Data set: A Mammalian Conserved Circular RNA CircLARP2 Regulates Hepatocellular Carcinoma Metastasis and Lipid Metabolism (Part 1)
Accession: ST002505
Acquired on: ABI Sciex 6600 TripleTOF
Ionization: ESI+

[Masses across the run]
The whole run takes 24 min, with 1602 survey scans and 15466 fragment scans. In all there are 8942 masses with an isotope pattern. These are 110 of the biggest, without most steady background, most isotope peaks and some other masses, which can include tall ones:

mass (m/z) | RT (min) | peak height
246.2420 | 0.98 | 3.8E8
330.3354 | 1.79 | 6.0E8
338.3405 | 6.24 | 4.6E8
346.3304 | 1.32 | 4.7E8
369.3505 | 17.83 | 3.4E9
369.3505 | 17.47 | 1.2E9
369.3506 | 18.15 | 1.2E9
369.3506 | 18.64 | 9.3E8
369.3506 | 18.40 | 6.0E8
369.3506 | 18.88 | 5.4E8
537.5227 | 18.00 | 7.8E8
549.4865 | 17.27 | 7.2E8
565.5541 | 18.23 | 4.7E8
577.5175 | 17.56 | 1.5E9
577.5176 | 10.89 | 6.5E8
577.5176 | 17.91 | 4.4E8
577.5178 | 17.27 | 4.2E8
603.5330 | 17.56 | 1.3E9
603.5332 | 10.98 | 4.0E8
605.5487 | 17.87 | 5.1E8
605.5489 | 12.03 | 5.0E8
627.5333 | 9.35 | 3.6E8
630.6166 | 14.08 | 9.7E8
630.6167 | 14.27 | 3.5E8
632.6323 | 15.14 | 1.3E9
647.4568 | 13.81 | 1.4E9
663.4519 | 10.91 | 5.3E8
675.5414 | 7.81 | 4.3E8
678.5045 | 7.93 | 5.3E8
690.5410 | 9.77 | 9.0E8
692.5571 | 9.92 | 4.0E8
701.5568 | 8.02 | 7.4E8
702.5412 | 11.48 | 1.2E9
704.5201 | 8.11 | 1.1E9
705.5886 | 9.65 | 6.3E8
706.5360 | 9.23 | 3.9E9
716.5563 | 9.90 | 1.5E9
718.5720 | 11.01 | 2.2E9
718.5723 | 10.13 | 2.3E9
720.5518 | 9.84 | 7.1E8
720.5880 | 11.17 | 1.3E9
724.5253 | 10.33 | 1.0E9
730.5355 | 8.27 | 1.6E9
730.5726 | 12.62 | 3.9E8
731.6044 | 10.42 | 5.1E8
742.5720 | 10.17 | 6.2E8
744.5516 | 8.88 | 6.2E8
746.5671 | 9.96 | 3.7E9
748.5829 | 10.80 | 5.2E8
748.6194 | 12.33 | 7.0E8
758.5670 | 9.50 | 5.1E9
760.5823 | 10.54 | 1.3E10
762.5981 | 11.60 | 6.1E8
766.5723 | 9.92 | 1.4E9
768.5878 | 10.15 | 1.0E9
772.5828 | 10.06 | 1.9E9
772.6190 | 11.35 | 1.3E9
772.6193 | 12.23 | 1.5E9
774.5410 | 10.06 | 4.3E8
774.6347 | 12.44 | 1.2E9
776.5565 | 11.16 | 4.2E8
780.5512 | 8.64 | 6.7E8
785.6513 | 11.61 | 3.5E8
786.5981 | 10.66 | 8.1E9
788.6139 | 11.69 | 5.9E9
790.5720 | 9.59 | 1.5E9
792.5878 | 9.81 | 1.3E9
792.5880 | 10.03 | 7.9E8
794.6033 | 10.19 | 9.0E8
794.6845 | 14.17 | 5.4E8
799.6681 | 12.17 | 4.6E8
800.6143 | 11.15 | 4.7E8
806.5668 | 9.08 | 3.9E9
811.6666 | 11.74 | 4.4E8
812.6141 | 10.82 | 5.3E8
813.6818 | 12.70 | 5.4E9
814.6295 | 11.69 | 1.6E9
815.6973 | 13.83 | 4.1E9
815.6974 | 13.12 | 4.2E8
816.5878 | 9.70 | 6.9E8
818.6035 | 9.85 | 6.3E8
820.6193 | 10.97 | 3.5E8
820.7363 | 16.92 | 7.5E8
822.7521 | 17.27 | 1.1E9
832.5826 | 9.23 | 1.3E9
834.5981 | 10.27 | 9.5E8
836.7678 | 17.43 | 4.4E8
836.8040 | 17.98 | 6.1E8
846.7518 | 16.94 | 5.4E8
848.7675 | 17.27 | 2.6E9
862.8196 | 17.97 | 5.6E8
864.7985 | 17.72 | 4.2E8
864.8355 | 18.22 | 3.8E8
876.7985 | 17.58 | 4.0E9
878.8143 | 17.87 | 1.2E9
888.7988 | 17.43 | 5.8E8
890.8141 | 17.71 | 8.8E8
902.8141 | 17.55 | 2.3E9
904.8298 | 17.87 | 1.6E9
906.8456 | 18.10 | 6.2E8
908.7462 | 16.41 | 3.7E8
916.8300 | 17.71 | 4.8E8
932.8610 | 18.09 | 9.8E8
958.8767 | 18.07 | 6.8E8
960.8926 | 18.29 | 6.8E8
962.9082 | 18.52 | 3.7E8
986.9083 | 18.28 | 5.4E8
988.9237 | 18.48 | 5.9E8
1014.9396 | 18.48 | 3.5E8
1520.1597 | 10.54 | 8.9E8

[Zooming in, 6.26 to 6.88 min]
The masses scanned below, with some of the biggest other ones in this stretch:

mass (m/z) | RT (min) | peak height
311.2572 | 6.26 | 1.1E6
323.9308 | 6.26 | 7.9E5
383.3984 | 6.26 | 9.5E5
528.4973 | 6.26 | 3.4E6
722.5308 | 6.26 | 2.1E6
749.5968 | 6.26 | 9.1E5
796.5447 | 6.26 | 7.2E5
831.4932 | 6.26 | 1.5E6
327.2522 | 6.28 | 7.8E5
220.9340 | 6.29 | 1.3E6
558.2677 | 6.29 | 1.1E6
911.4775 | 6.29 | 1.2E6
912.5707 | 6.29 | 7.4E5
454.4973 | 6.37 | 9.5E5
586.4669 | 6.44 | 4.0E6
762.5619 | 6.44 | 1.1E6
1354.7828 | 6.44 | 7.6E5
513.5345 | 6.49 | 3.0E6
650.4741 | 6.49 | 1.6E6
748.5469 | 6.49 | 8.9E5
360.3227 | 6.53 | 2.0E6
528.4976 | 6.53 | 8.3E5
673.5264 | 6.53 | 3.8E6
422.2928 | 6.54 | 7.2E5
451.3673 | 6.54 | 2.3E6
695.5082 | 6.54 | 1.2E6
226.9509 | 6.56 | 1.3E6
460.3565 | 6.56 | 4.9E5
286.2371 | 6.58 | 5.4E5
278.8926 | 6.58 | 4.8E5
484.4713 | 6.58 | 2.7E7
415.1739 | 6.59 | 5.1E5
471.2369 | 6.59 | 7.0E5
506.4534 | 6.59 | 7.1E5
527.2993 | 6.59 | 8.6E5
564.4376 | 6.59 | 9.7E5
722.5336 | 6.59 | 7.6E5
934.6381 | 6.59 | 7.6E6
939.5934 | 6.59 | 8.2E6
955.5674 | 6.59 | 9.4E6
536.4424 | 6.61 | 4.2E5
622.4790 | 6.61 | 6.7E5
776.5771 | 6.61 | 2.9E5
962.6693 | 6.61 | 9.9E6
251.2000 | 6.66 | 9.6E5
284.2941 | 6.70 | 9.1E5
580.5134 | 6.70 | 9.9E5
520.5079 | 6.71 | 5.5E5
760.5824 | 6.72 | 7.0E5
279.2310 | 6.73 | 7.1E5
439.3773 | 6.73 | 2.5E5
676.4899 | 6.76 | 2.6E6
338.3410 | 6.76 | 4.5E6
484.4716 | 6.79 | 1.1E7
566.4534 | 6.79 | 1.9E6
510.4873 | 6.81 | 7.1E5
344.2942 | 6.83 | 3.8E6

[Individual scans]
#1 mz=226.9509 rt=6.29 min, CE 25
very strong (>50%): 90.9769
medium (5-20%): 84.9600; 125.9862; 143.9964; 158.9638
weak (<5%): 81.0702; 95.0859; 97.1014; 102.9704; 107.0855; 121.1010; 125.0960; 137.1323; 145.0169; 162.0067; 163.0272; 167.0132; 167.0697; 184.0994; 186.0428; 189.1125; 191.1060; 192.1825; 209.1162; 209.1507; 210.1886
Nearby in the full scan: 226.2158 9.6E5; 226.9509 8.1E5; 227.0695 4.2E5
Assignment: Reads as salt cluster ion.

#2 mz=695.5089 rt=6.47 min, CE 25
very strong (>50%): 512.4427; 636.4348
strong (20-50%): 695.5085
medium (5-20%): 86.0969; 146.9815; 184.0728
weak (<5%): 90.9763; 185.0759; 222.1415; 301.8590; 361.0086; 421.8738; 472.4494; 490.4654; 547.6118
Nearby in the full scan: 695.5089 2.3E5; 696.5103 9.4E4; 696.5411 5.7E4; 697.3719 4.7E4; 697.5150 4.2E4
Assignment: Ion C37H73N2NaO6P+, likely [M+Na]+ of C37H73N2O6P; structure open. Likely class: Sphingolipids.
Assigned peaks:
86.0969: C5H12N+
146.9815: C2H5NaO4P+
512.4427: C32H59NNaO2+ loss of C5H14NO4P
636.4348: C34H64NNaO6P+ loss of C3H9N
695.5085: C37H73N2NaO6P+ (precursor)

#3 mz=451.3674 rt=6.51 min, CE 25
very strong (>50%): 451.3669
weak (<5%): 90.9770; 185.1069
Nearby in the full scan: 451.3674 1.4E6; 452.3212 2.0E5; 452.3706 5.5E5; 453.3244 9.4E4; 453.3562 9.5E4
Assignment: Best ion formula, uncertain: C30H47N2O+. Likely class: Benzene and substituted derivatives.
Assigned peaks:
185.1069: C12H13N2+
451.3669: C30H47N2O+ (precursor)

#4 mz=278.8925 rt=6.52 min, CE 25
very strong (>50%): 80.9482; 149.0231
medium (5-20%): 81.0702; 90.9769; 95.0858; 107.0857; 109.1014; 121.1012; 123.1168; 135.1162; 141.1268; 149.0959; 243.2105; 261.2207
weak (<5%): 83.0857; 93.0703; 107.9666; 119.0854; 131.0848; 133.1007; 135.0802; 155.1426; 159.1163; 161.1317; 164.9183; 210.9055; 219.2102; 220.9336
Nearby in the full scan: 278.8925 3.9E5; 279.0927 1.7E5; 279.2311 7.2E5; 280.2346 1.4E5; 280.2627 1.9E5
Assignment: Formula: undetermined. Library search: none. The spectrum may be mixed.

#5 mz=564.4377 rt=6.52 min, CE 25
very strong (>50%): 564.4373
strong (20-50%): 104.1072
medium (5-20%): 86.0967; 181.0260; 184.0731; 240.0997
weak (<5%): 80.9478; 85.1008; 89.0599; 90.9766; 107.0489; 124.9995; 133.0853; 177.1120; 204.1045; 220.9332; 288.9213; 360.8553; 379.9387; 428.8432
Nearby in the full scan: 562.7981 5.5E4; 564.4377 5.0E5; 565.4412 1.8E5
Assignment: A weak lead: LPC O-22:1, C30H62NO6P, [M+H]+.
Assigned peaks:
86.0967: C5H12N+
104.1072: C5H14NO+
124.9995: C2H6O4P+
181.0260: C5H10O5P+
184.0731: C5H15NO4P+
240.0997: C8H19NO5P+
564.4373: C30H63NO6P+ (precursor)

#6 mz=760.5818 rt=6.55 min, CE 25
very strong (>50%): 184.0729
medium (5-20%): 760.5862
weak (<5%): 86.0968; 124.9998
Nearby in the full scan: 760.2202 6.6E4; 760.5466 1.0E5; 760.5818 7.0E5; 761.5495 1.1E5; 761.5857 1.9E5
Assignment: Ion C42H83NO8P+, likely [M+H]+ of C42H82NO8P; structure open. Likely class: Glycerophospholipids.
Assigned peaks:
184.0729: C5H15NO4P+
760.5862: C42H83NO8P+ (precursor)

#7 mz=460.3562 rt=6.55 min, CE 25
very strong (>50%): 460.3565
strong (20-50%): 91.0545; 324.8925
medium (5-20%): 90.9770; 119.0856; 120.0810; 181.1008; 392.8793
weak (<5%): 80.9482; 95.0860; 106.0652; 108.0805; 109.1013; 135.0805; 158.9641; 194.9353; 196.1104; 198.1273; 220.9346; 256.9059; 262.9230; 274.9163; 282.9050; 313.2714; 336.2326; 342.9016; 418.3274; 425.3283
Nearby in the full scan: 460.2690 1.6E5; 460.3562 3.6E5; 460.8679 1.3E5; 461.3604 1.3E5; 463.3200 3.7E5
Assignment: Small ions: 135.0805 C9H11O+, 120.0810 C8H10N+, 119.0856 C9H11+, 108.0805 C7H10N+, 106.0652 C7H8N+, 91.0545 C7H7+. Often a marker: 120.0810 (phenylalanine immonium), 91.0545 (benzyl or tropylium); isomers are possible. Formula: undetermined. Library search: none.

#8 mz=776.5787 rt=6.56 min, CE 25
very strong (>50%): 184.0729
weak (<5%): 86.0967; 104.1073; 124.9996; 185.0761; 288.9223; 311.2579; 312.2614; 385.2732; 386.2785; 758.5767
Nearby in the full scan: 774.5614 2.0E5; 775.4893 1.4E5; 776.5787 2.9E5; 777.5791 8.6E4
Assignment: Likely the lipid PC 34:1;O (C42H82NO9P, [M+H]+).
Assigned peaks:
184.0729: C5H15NO4P+

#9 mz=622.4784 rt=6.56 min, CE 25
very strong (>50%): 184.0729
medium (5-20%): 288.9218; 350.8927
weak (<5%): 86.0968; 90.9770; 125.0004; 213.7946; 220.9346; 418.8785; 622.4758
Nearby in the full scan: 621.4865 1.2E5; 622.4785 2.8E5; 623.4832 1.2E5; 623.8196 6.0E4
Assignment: [M+H]+ of PC O-25:0, C33H68NO7P.
Assigned peaks:
184.0729: C5H15NO4P+
622.4758: C33H69NO7P+ (precursor)

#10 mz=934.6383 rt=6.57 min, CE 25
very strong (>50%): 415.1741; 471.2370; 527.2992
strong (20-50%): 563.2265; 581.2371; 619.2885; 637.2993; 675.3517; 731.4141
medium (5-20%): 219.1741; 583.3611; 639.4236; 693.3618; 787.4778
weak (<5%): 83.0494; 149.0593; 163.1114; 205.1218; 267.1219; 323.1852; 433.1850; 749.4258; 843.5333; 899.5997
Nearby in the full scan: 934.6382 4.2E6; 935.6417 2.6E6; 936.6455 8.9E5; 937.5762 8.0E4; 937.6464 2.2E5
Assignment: Tentatively CC(C)(C)c1cc(CCC(=O)OCC(CO)(COC(=O)CCc2cc(C(C)(C)C)c(O)c(C(C)(C)C)c2)COC(=O)CCc2cc(C(C)(C)C)c(O)c(C(C)(C)C)c2)cc(C(C)(C)C)c1O (C56H84O10, [M+NH4]+).
Chance of each structure for C56H84O10 [M+NH4]+:
CC(C)(C)c1cc(CCC(=O)OCC(CO)(COC(=O)CCc2cc(C(C)(C)C)c(O)c(C(C)(C)C)c2)COC(=O)CCc2cc(C(C)(C)C)c(O)c(C(C)(C)C)c2)cc(C(C)(C)C)c1O: 0.70
not listed: 0.30
Assigned peaks:
219.1741: C15H23O+
415.1741: C23H27O7+
471.2370: C27H35O7+
527.2992: C31H43O7+
581.2371: C32H37O10+
637.2993: C36H45O10+
693.3618: C40H53O10+
749.4258: C44H61O10+ loss of C12H27N

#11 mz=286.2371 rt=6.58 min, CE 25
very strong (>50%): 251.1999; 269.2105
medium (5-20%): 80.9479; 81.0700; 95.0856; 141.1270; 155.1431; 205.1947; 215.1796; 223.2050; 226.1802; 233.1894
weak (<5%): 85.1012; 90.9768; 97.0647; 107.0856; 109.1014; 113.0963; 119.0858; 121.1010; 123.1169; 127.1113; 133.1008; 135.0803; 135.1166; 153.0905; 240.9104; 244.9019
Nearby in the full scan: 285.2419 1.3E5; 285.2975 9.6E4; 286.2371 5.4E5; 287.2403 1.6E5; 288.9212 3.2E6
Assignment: Ion C16H32NO3+, likely [M+NH4]+ of C16H28O3; structure open.
Assigned peaks:
81.0700: C6H9+
95.0856: C7H11+ loss of C9H21NO3
97.0647: C6H9O+ loss of C10H23NO2
121.1010: C9H13+
123.1169: C9H15+ loss of C7H17NO3
127.1113: C8H15O+ loss of C8H17NO2
141.1270: C9H17O+ loss of C7H15NO2
155.1431: C10H19O+ loss of C6H13NO2
205.1947: C15H25+
215.1796: C16H23+
223.2050: C15H27O+ loss of CH5NO2
226.1802: C13H24NO2+ loss of C3H8O
233.1894: C16H25O+ loss of 2 H2O + NH3
251.1999: C16H27O2+ loss of H2O + NH3
269.2105: C16H29O3+ loss of NH3

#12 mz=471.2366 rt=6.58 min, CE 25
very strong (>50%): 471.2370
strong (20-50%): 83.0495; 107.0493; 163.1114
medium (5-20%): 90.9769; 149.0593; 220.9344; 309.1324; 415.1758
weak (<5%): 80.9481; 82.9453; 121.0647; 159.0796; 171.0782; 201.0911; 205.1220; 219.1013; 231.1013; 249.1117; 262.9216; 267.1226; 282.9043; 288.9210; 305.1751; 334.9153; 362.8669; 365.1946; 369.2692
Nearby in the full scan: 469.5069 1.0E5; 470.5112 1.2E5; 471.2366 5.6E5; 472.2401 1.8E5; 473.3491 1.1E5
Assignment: Appears at about the same time as scan 10, whose fragments include this mass, so it may be a piece formed before the scan. From this scan alone: Ion C27H35O7+, likely [M+H]+ of C27H34O7; structure open.
Chance of each structure for C27H34O7 [M+H]+:
CC(C)(C)c1cc(CCC(=O)OCC2(COC(=O)CCc3ccc(O)cc3)COC2)ccc1O (in silico): 0.17
not listed: 0.83
Assigned peaks:
83.0495: C5H7O+
107.0493: C7H7O+
149.0593: C9H9O2+
159.0796: C11H11O+
163.1114: C11H15O+
205.1220: C13H17O2+
219.1013: C13H15O3+
249.1117: C14H17O4+
309.1324: C16H21O6+ loss of C11H14O
415.1758: C23H27O7+ loss of C4H8
471.2370: C27H35O7+ (precursor)

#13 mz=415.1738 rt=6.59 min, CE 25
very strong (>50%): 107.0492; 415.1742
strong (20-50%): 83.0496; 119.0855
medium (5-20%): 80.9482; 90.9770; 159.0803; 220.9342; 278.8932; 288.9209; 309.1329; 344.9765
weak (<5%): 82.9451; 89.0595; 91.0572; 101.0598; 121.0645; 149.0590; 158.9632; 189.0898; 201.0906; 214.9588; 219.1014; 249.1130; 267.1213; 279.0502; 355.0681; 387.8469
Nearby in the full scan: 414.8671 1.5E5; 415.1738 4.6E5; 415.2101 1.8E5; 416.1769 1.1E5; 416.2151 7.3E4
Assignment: Elutes with scan 10, which has this ion among its fragments, so it may be a piece formed before the scan. Without that clue: Formula candidates: C23H27O7+, score 0.80. If C23H27O7+: assigned product ions: 309.1329 C16H21O6+, 159.0803 C11H11O+, 149.0590 C9H9O2+, 121.0645 C8H9O+, 119.0855 C9H11+, 107.0492 C7H7O+, 83.0496 C5H7O+. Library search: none.

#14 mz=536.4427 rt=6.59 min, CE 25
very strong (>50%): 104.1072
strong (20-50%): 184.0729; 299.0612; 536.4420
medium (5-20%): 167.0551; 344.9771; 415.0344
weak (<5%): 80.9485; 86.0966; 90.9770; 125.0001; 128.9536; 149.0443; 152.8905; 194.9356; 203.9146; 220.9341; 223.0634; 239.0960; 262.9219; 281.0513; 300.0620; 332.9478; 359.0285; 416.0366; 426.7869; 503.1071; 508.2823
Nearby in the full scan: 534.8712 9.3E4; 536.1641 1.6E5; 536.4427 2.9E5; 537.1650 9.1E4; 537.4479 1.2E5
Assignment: Ion C29H63NO5P+, likely [M+H]+ of C29H62NO5P; structure open. Likely class: Glycerophospholipids.
Chance of each structure for C29H62NO5P [M+H]+:
CCCCCCCCCCCCCCCCCCCCCCC(O)COP(=O)([O-])OCC[N+](C)(C)C (in silico): 0.06
CCCCCCCCCCCCCCCCCCCCC(COP(=O)([O-])OCC[N+](C)(C)C)OCC (in silico): 0.04
not listed: 0.90
Assigned peaks:
104.1072: C5H14NO+
184.0729: C5H15NO4P+
536.4420: C29H63NO5P+ (precursor)

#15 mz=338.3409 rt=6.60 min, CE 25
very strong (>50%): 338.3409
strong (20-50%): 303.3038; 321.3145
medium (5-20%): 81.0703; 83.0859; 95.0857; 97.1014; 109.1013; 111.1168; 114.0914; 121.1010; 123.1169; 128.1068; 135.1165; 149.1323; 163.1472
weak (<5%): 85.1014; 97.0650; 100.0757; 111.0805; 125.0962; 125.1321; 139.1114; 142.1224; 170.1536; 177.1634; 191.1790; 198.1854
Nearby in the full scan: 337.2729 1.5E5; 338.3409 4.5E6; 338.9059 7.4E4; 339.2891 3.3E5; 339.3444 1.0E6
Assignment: Ion C22H44NO+, likely [M+H]+ of C22H43NO; structure open. Likely class: Fatty Acyls.
Assigned peaks:
81.0703: C6H9+
83.0859: C6H11+
85.1014: C6H13+
95.0857: C7H11+
97.0650: C6H9O+
97.1014: C7H13+
100.0757: C5H10NO+
109.1013: C8H13+
111.0805: C7H11O+
111.1168: C8H15+
114.0914: C6H12NO+
121.1010: C9H13+
123.1169: C9H15+
125.0962: C8H13O+
125.1321: C9H17+
128.1068: C7H14NO+
135.1165: C10H15+
139.1114: C9H15O+ loss of C13H29N
142.1224: C8H16NO+ loss of C14H28
149.1323: C11H17+
163.1472: C12H19+
170.1536: C10H20NO+ loss of C12H24
177.1634: C13H21+
198.1854: C12H24NO+ loss of C10H20
303.3038: C22H39+ loss of H2O + NH3
321.3145: C22H41O+ loss of NH3
338.3409: C22H44NO+ (precursor)

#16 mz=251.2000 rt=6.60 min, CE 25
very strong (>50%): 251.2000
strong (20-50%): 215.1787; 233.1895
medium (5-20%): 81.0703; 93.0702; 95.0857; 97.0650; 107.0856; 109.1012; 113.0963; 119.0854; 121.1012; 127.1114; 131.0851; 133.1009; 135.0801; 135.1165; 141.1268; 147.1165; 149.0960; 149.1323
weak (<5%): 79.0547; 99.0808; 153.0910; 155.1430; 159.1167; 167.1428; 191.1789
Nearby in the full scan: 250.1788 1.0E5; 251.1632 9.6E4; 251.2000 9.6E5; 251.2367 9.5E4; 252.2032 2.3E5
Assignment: Composition C16H27O2+; not identified further.
Assigned peaks:
79.0547: C6H7+ loss of C10H20O2
81.0703: C6H9+ loss of C10H18O2
93.0702: C7H9+ loss of C9H18O2
95.0857: C7H11+ loss of C9H16O2
97.0650: C6H9O+ loss of C10H18O
99.0808: C6H11O+ loss of C10H16O
107.0856: C8H11+ loss of C8H16O2
109.1012: C8H13+ loss of C8H14O2
113.0963: C7H13O+ loss of C9H14O
119.0854: C9H11+ loss of C7H16O2
121.1012: C9H13+ loss of C7H14O2
127.1114: C8H15O+ loss of C8H12O
131.0851: C10H11+
133.1009: C10H13+ loss of C6H14O2
135.0801: C9H11O+ loss of C7H16O
135.1165: C10H15+ loss of C6H12O2
141.1268: C9H17O+ loss of C7H10O
147.1165: C11H15+ loss of C5H12O2
149.0960: C10H13O+ loss of C6H14O
149.1323: C11H17+ loss of C5H10O2
153.0910: C9H13O2+ loss of C7H14
155.1430: C10H19O+ loss of C6H8O
167.1428: C11H19O+ loss of C5H8O
191.1789: C14H23+ loss of C2H4O2
215.1787: C16H23+ loss of 2 H2O
233.1895: C16H25O+ loss of H2O
251.2000: C16H27O2+ (precursor)

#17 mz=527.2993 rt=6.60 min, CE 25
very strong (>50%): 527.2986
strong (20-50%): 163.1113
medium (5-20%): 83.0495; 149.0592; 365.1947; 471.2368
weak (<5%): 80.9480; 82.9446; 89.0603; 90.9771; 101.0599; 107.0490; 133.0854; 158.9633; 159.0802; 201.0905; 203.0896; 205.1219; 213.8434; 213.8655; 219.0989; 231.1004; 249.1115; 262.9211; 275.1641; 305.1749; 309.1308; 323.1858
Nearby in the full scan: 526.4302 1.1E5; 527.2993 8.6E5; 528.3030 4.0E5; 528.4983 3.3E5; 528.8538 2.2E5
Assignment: Comes out with scan 10, which has this ion among its fragments, so it may be a piece formed before the scan. Without that clue: Ion C31H43O7+, likely [M+H]+ of C31H42O7; structure open.
Chance of each structure:
CC(C)(C)c1cc(CCC(=O)OCC2(COC(=O)CCc3ccc(O)c(C(C)(C)C)c3)COC2)ccc1O as [M+H]+ (in silico): 0.17
CC(C)(C)c1cc(CCC(=O)OCC(CO)(CO)COC(=O)CCc2ccc(O)c(C(C)(C)C)c2)ccc1O as [M+H-H2O]+: 0.10
not listed: 0.73
Assigned peaks:
83.0495: C5H7O+
149.0592: C9H9O2+
159.0802: C11H11O+
163.1113: C11H15O+
205.1219: C13H17O2+
305.1749: C18H25O4+
471.2368: C27H35O7+ loss of C4H8
527.2986: C31H43O7+ (precursor)

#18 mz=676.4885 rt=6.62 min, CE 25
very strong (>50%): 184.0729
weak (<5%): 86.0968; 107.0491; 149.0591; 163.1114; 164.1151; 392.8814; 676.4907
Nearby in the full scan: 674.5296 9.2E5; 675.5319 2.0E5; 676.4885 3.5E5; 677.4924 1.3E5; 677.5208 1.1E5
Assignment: Fragments are those of a phosphatidylcholine. Mass fits PC 28:1, C36H70NO8P, as [M+H]+. Only the total of carbons and double bonds is known.
Assigned peaks:
184.0729: C5H15NO4P+
676.4907: C36H71NO8P+ (precursor)

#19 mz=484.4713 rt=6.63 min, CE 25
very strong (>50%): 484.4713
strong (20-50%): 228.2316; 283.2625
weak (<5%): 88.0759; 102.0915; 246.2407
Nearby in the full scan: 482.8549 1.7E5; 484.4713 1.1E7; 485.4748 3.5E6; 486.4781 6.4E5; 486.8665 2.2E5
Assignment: Best ion formula, uncertain: C30H62NO3+. Likely class: Fatty Acyls.
Chance of each structure for C30H61NO3 [M+H]+:
CCCCCCCCCCCCCCCC(=O)OCCN(CCO)CCCCCCCCCC (in silico): 0.10
not listed: 0.90
Assigned peaks:
228.2316: C14H30NO+
283.2625: C18H35O2+
484.4713: C30H62NO3+ (precursor)

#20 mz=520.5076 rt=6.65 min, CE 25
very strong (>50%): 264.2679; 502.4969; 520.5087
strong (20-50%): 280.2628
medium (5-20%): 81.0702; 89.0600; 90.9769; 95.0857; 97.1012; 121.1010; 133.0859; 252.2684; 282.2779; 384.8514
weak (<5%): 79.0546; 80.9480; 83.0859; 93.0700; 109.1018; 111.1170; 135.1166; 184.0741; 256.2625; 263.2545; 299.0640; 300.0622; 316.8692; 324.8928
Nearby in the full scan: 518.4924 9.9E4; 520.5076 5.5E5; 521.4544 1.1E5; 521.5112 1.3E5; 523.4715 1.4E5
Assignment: ceramide; Cer 18:1;O2/16:0; C34H67NO3; [M+H-H2O]+.
Assigned peaks:
81.0702: C6H9+
83.0859: C6H11+
95.0857: C7H11+
97.1012: C7H13+
121.1010: C9H13+
135.1166: C10H15+
252.2684: C17H34N+
264.2679: C18H34N+
280.2628: C18H34NO+
502.4969: C34H64NO+ loss of H2O
520.5087: C34H66NO2+ (precursor)

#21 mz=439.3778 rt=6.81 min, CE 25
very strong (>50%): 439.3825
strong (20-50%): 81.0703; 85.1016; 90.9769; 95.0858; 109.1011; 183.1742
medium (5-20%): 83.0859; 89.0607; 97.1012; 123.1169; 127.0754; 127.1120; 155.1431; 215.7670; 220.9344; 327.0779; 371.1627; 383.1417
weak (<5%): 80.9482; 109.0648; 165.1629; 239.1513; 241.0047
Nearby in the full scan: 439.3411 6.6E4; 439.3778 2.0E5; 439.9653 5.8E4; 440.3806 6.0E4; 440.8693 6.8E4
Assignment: Small ions: 155.1431 C10H19O+, 127.1120 C8H15O+, 127.0754 C7H11O2+, 123.1169 C9H15+, 109.1011 C8H13+, 109.0648 C7H9O+, 97.1012 C7H13+, 95.0858 C7H11+, 85.1016 C6H13+, 83.0859 C6H11+, 81.0703 C6H9+. Formula: undetermined. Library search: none.

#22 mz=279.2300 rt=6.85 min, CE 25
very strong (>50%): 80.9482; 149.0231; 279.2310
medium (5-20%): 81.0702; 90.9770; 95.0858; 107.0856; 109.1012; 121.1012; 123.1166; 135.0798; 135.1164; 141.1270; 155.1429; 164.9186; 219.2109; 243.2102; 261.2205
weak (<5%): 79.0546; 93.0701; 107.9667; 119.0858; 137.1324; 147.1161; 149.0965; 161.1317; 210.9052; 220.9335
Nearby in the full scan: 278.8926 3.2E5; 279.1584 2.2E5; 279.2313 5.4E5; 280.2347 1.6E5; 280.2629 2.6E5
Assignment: Composition C18H31O2+; not identified further. The spectrum may be mixed.

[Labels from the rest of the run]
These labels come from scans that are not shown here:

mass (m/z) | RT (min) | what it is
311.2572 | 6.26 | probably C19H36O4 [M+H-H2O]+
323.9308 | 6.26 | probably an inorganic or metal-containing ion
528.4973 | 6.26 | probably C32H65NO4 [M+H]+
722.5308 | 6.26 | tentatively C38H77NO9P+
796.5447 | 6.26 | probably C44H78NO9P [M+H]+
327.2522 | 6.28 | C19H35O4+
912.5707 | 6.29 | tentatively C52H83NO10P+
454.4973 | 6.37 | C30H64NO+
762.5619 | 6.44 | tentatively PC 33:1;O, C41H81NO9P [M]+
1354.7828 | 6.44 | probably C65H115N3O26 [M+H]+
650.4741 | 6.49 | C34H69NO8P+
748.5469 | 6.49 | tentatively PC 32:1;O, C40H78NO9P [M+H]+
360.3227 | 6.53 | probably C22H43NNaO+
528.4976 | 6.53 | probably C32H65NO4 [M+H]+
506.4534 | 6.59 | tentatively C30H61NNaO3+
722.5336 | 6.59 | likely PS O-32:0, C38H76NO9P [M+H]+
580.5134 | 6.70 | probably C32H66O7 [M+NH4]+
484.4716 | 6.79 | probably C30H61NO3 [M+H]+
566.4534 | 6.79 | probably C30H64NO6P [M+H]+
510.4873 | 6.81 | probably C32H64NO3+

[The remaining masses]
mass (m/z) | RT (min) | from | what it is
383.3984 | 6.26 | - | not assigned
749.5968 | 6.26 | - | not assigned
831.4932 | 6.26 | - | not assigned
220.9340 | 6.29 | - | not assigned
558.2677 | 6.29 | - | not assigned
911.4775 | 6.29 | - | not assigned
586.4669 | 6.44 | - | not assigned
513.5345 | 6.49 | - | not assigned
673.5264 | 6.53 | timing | probably [M+H]+ of the molecule that gives 695.5082 (C37H73N2O6P)
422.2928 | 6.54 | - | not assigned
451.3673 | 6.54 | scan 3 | tentatively C30H47N2O+
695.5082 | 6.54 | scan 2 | probably C37H73N2O6P [M+Na]+
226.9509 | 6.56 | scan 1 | probably a salt cluster ion
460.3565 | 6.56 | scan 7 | not assigned
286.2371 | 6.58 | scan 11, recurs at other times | probably C16H28O3 [M+NH4]+ (perhaps background, or a peak's tail)
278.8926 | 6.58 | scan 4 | not assigned
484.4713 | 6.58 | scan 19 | tentatively C30H62NO3+
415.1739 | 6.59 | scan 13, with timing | probably an in-source fragment of the molecule that gives 934.6381 (C56H84O10), usually a lab contaminant
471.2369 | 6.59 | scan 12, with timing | C27H35O7+, probably an in-source fragment of the molecule that gives 934.6381 (C56H84O10), usually a lab contaminant
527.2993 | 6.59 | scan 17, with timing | C31H43O7+, probably an in-source fragment of the molecule that gives 934.6381 (C56H84O10), usually a lab contaminant
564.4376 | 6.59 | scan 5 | tentatively LPC O-22:1, C30H62NO6P [M+H]+
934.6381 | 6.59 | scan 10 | tentatively CC(C)(C)c1cc(CCC(=O)OCC(CO)(COC(=O)CCc2cc(C(C)(C)C)c(O)c(C(C)(C)C)c2)COC(=O)CCc2cc(C(C)(C)C)c(O)c(C(C)(C)C)c2)cc(C(C)(C)C)c1O, C56H84O10 [M+NH4]+, usually a lab contaminant
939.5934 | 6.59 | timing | probably [M+Na]+ of the molecule that gives 934.6381 (C56H84O10), usually a lab contaminant
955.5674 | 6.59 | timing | probably [M+K]+ of the molecule that gives 934.6381 (C56H84O10), usually a lab contaminant
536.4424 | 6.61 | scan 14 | probably C29H62NO5P [M+H]+
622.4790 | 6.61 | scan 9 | PC O-25:0, C33H68NO7P [M+H]+
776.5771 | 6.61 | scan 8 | likely PC 34:1;O, C42H82NO9P [M+H]+
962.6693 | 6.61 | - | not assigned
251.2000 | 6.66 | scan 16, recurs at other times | C16H27O2+ (perhaps background, or a peak's tail)
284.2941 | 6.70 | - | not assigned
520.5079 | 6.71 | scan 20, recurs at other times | Cer 18:1;O2/16:0, C34H67NO3 [M+H-H2O]+ (perhaps background, or a peak's tail)
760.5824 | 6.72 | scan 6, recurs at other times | probably C42H82NO8P [M+H]+ (perhaps background, or a peak's tail)
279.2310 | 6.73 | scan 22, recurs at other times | probably C18H31O2+ (the spectrum may be mixed) (perhaps background, or a peak's tail)
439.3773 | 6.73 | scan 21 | not assigned
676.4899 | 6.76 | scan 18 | PC 28:1, C36H70NO8P [M+H]+
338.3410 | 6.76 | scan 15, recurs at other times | probably C22H43NO [M+H]+ (perhaps background, or a peak's tail)
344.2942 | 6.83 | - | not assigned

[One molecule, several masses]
- At 6.54 min, 2 masses probably come from one molecule, C37H73N2O6P: 695.5082 [M+Na]+ and 673.5264 [M+H]+.
- At 6.59 min, 6 masses probably come from one molecule, tentatively CC(C)(C)c1cc(CCC(=O)OCC(CO)(COC(=O)CCc2cc(C(C)(C)C)c(O)c(C(C)(C)C)c2)COC(=O)CCc2cc(C(C)(C)C)c(O)c(C(C)(C)C)c2)cc(C(C)(C)C)c1O (C56H84O10), usually a lab contaminant: 934.6381 [M+NH4]+, 939.5934 [M+Na]+, 955.5674 [M+K]+, 415.1739 fragment, 471.2369 fragment and 527.2993 fragment.